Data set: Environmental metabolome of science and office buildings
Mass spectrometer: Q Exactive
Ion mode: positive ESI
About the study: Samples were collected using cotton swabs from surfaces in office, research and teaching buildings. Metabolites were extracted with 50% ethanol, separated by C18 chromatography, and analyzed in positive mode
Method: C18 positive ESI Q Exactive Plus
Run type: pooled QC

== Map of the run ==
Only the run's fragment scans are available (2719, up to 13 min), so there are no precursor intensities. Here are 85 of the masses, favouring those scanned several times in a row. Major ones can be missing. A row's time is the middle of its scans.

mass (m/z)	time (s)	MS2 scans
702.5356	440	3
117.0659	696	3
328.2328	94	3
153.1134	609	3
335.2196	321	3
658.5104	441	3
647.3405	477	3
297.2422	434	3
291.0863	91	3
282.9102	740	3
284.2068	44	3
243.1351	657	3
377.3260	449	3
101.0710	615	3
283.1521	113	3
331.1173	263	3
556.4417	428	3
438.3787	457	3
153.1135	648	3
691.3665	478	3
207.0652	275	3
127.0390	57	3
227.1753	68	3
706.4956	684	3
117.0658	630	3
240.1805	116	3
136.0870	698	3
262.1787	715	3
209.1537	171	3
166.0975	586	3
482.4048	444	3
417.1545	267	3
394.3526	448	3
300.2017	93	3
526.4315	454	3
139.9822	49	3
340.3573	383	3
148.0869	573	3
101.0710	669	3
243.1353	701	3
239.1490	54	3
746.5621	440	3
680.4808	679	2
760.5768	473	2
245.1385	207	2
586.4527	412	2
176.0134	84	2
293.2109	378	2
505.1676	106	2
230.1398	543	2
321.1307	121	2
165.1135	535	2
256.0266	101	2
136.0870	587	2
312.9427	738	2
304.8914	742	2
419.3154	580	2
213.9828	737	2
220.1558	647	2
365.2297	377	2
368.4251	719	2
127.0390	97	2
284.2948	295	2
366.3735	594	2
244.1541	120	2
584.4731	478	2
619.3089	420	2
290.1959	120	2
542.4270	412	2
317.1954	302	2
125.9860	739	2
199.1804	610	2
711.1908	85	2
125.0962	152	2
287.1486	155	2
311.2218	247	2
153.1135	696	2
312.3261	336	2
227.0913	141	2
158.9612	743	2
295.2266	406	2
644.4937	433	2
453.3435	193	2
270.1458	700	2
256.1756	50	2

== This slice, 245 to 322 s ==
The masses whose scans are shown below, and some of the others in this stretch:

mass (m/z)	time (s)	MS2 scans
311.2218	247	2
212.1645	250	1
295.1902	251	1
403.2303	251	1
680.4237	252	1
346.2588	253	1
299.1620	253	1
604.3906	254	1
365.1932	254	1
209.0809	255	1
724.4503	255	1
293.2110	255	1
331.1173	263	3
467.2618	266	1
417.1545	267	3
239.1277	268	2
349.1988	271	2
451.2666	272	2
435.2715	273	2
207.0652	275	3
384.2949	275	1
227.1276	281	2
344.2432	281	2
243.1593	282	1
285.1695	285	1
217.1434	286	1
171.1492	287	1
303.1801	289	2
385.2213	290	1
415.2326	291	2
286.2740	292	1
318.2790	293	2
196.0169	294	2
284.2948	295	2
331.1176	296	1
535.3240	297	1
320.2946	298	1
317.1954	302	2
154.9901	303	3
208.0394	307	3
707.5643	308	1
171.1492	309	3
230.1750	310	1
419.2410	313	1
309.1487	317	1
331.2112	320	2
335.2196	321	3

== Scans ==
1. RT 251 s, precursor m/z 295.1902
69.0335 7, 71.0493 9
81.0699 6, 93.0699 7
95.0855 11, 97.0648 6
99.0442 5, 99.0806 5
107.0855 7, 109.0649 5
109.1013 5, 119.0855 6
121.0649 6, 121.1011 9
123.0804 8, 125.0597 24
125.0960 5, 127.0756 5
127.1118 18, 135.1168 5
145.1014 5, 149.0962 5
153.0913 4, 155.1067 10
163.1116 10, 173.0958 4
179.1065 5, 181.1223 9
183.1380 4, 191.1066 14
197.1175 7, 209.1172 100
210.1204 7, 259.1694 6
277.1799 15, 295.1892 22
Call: The ion is C17H27O4+. (p = 1.00)

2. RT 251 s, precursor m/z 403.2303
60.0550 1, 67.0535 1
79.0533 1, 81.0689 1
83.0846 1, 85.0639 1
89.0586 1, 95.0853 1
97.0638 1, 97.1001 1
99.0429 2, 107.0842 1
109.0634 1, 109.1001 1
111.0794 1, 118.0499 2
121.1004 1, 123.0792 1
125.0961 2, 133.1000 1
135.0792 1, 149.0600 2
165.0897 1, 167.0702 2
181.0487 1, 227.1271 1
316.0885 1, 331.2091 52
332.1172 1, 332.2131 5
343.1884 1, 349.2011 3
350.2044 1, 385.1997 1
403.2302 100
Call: C18H36NaO8+; most likely C18H36O8 as [M+Na]+. No structure assigned. (p = 0.91)

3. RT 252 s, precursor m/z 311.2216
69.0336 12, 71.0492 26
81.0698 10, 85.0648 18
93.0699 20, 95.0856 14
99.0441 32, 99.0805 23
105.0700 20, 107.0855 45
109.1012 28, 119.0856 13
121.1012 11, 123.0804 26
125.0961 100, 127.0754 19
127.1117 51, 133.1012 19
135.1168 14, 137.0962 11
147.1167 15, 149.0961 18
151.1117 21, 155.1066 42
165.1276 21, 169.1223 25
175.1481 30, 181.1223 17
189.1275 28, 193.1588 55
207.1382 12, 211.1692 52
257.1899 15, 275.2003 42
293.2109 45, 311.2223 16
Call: The ion is C18H31O4+. (p = 1.00)

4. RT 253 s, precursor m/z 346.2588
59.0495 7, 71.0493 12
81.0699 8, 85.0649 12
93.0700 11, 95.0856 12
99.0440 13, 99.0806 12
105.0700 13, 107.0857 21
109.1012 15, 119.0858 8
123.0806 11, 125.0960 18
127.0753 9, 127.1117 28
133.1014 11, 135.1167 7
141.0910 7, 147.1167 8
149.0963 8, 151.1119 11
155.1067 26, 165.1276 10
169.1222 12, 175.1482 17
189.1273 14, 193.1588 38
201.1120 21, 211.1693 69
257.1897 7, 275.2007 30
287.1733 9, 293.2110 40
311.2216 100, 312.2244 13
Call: C18H36NO5+; most likely C18H32O5 as [M+NH4]+. No structure assigned. (p = 0.91)

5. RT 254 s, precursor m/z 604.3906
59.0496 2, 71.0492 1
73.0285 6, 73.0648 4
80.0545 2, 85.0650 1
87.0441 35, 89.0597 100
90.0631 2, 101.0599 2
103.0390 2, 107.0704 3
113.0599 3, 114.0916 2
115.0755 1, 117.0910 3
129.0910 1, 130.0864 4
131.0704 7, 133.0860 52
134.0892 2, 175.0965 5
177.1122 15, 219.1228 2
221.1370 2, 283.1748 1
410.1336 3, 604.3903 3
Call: C27H58NO13+; most likely C27H54O13 as [M+NH4]+. No structure assigned. (p = 0.96).
Chance of each structure for C27H54O13 [M+NH4]+:
CC(C)(C)OC(=O)CCOCCOCCOCCOCCOCCOCCOCCOCCOCCOCCO, p=29%
C=CCOCCOCCOCCOCCOCCOCCOCCOCCOCCOCCOCCOCCO, p=14%
COC(=O)CCOCCOCCOCCOCCOCCOCCOCCOCCOCCOCCOC(C)C, p=8%
something else, p=49%

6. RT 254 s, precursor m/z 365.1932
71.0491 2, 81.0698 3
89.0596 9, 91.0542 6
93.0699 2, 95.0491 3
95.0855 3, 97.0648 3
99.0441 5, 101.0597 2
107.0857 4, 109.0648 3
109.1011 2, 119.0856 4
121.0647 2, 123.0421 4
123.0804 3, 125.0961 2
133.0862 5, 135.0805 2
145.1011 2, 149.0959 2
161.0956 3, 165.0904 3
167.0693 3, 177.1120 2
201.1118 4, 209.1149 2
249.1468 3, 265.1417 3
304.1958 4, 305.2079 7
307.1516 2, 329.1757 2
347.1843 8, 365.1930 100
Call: C18H30NaO6+; most likely C18H30O6 as [M+Na]+. No structure assigned. (p = 0.98)

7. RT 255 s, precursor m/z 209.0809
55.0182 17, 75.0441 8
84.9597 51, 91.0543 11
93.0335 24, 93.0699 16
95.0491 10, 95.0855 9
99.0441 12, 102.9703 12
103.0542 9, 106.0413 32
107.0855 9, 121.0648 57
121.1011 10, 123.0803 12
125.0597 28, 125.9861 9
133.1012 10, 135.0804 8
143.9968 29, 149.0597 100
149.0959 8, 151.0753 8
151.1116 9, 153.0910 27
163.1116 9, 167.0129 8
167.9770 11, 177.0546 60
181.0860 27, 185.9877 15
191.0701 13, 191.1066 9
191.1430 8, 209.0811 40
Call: The ion is C11H13O4+. (p = 1.00)

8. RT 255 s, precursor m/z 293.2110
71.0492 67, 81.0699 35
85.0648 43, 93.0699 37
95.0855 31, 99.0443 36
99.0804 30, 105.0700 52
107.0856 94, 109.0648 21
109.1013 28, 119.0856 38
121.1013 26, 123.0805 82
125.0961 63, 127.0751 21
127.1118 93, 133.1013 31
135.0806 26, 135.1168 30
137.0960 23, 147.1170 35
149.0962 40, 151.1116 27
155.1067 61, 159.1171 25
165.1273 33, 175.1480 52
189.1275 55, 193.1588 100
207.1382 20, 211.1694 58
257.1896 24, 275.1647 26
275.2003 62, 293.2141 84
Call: Appears at about the same time as scan 4, and together they fit one molecule, C18H32O5, as [M+NH4]+ there and [M+H-2H2O]+ here. So this ion is probably C18H29O3+.

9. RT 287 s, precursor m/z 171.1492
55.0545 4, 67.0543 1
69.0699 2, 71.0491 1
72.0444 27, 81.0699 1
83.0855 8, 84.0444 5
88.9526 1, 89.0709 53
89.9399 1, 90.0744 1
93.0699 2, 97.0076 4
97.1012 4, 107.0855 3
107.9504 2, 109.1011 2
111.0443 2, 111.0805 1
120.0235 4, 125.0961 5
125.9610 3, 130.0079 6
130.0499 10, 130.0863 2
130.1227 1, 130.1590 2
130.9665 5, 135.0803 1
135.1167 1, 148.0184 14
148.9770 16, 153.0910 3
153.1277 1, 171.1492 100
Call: [M+H]+ of C9H18N2O; a weak lead is 3-Cyclohexyl-1,1-dimethylurea, CN(C)C(=O)NC1CCCCC1 or something close to it. (p = 0.56).
Chance of each structure for C9H18N2O [M+H]+:
3-Cyclohexyl-1,1-dimethylurea, CN(C)C(=O)NC1CCCCC1, p=48%
something else, p=52%

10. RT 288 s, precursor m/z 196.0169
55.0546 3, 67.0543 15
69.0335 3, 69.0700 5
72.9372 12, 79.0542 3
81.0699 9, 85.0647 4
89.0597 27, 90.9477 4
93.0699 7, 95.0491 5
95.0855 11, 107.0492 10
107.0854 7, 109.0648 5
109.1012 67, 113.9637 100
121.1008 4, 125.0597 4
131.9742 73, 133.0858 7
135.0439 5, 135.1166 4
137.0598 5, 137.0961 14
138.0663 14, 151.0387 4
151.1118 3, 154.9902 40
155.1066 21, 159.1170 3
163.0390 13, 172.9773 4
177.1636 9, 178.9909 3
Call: Likely iron adduct ion: FeC6H10N3O+. This scan alone may not settle the call. (p = 0.72)

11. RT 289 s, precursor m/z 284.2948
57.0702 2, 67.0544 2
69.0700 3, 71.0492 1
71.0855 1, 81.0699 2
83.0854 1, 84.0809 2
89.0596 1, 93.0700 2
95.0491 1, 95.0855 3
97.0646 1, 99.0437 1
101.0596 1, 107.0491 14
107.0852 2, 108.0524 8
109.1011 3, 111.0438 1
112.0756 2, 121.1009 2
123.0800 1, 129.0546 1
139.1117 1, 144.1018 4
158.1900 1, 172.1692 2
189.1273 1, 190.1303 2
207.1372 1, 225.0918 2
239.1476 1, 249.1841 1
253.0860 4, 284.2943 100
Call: Best ion formula, uncertain: C18H38NO+.

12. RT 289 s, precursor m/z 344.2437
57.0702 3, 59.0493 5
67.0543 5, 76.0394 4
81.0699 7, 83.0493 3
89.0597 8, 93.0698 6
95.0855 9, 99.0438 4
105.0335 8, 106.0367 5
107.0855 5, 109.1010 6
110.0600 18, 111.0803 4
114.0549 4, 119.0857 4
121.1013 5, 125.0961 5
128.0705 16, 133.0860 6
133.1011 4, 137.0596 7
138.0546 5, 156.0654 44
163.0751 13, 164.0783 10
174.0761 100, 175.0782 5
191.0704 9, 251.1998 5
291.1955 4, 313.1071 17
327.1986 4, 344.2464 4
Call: C18H34NO5+; most likely C18H33NO5 as [M+H]+. No structure assigned. (p = 0.76)

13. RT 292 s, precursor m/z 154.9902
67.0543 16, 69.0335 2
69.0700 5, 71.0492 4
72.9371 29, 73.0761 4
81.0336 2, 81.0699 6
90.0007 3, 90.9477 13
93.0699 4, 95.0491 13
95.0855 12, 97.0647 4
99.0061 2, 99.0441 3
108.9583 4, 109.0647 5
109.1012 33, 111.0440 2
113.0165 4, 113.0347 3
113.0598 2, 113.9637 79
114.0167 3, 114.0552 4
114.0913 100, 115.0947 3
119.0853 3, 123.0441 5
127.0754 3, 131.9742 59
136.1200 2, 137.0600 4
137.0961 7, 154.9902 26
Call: Likely iron adduct ion: FeC4H7N2O+. This scan alone may not settle the call. (p = 0.94)

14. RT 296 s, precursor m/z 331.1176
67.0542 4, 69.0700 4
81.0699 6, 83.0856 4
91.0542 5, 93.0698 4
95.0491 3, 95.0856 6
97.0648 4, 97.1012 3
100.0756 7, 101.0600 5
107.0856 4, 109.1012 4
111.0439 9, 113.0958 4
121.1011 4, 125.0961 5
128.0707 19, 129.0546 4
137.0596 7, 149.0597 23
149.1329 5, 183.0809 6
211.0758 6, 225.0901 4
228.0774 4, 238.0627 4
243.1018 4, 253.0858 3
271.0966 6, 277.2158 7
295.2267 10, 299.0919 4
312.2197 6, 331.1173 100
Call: Neutral losses: CH4O to 299.0919, C2H4O2 to 271.0966. C18H19O6+; most likely C18H18O6 as [M+H]+. No structure assigned. This scan alone may not settle the call. (p = 0.76).
Chance of each structure for C18H18O6 [M+H]+:
COc1cc(C(C=O)=Cc2cc(OC)c(O)c(OC)c2)ccc1O (in silico), p=7%
Dehydrodiveratraldehyde, COc1cc(C=O)cc(-c2cc(C=O)cc(OC)c2OC)c1OC, p=3%
something else, p=90%

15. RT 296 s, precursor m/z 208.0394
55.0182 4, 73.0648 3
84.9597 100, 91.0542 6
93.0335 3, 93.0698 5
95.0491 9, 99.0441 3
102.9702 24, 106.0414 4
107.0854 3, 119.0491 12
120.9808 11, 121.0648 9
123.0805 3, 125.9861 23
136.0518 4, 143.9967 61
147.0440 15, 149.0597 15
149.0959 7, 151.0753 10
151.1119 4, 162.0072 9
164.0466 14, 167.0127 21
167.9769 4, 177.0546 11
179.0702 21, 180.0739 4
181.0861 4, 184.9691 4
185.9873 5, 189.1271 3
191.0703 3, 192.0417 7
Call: Likely calcium adduct ion: CaC7H10N3O2+. (p = 0.50)

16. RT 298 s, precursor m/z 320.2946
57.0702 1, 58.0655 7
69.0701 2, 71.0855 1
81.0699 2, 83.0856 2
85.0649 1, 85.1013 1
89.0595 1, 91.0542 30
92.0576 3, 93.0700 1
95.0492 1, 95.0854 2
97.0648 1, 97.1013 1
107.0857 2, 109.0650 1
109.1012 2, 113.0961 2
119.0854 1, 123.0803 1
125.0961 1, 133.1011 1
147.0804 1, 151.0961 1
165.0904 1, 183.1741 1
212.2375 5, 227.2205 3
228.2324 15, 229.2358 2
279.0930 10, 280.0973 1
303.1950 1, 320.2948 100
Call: C21H38NO+; most likely C21H38NO as [M]+. No structure assigned. (p = 0.88) Class: Benzene and substituted derivatives.

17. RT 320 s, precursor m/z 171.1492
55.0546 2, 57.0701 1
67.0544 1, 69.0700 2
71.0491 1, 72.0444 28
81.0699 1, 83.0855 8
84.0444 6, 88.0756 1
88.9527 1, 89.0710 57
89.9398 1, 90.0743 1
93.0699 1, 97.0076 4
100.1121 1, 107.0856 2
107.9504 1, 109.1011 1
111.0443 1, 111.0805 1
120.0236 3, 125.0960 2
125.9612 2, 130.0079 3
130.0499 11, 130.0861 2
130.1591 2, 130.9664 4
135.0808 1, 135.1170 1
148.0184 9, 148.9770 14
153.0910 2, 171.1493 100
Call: C9H19N2O+; most likely C9H18N2O as [M+H]+. No structure assigned. This scan alone may not settle the call. (p = 0.91).
Chance of each structure for C9H18N2O [M+H]+:
3-Cyclohexyl-1,1-dimethylurea, CN(C)C(=O)NC1CCCCC1, p=29%
something else, p=71%

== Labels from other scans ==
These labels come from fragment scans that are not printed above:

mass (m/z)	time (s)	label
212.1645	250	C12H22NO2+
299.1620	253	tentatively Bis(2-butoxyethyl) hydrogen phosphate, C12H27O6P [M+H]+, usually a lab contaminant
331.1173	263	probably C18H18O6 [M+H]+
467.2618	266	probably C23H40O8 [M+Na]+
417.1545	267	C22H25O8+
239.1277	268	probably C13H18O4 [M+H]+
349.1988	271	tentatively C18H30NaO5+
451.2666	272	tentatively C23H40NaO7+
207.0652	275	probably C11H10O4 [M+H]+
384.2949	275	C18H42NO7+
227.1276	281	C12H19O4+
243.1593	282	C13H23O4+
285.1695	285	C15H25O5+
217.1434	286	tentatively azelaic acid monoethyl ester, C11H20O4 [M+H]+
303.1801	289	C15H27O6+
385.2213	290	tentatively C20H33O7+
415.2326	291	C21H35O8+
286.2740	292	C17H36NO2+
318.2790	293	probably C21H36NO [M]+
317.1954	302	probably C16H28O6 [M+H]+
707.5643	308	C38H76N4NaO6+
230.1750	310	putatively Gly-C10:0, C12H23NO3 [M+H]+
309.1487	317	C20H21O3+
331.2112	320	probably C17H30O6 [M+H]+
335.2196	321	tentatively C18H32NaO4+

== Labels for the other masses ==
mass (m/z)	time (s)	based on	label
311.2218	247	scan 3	C18H31O4+
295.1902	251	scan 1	C17H27O4+
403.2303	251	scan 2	probably C18H36O8 [M+Na]+
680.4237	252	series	likely an ethoxylated polymer, in a series 44.026 Da apart in neutral mass
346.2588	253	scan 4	probably C18H32O5 [M+NH4]+
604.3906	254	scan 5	probably C27H54O13 [M+NH4]+, in a PEG-type series, so probably a contaminant
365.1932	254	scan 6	probably C18H30O6 [M+Na]+
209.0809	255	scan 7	C11H13O4+
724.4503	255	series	likely an ethoxylated polymer, in a series 44.026 Da apart in neutral mass
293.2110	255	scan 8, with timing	probably [M+H-2H2O]+ of the molecule that gives 346.2588 (C18H32O5)
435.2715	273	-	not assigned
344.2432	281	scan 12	probably C18H33NO5 [M+H]+
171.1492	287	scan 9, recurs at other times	tentatively 3-Cyclohexyl-1,1-dimethylurea or an isomer, C9H18N2O [M+H]+ (perhaps background, or a peak's tail)
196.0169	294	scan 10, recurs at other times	probably an iron adduct ion (perhaps background, or a peak's tail)
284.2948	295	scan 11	tentatively C18H38NO+
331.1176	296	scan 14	probably C18H18O6 [M+H]+
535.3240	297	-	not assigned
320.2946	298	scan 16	probably C21H38NO [M]+
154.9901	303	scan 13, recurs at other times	probably an iron adduct ion (perhaps background, or a peak's tail)
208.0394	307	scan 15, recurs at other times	probably a calcium adduct ion (perhaps background, or a peak's tail)
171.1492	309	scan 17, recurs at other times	probably C9H18N2O [M+H]+ (perhaps background, or a peak's tail)
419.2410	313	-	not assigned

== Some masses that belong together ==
- At 253 s, 2 masses probably come from one molecule, C18H32O5: 346.2588 [M+NH4]+ and 293.2110 [M+H-2H2O]+.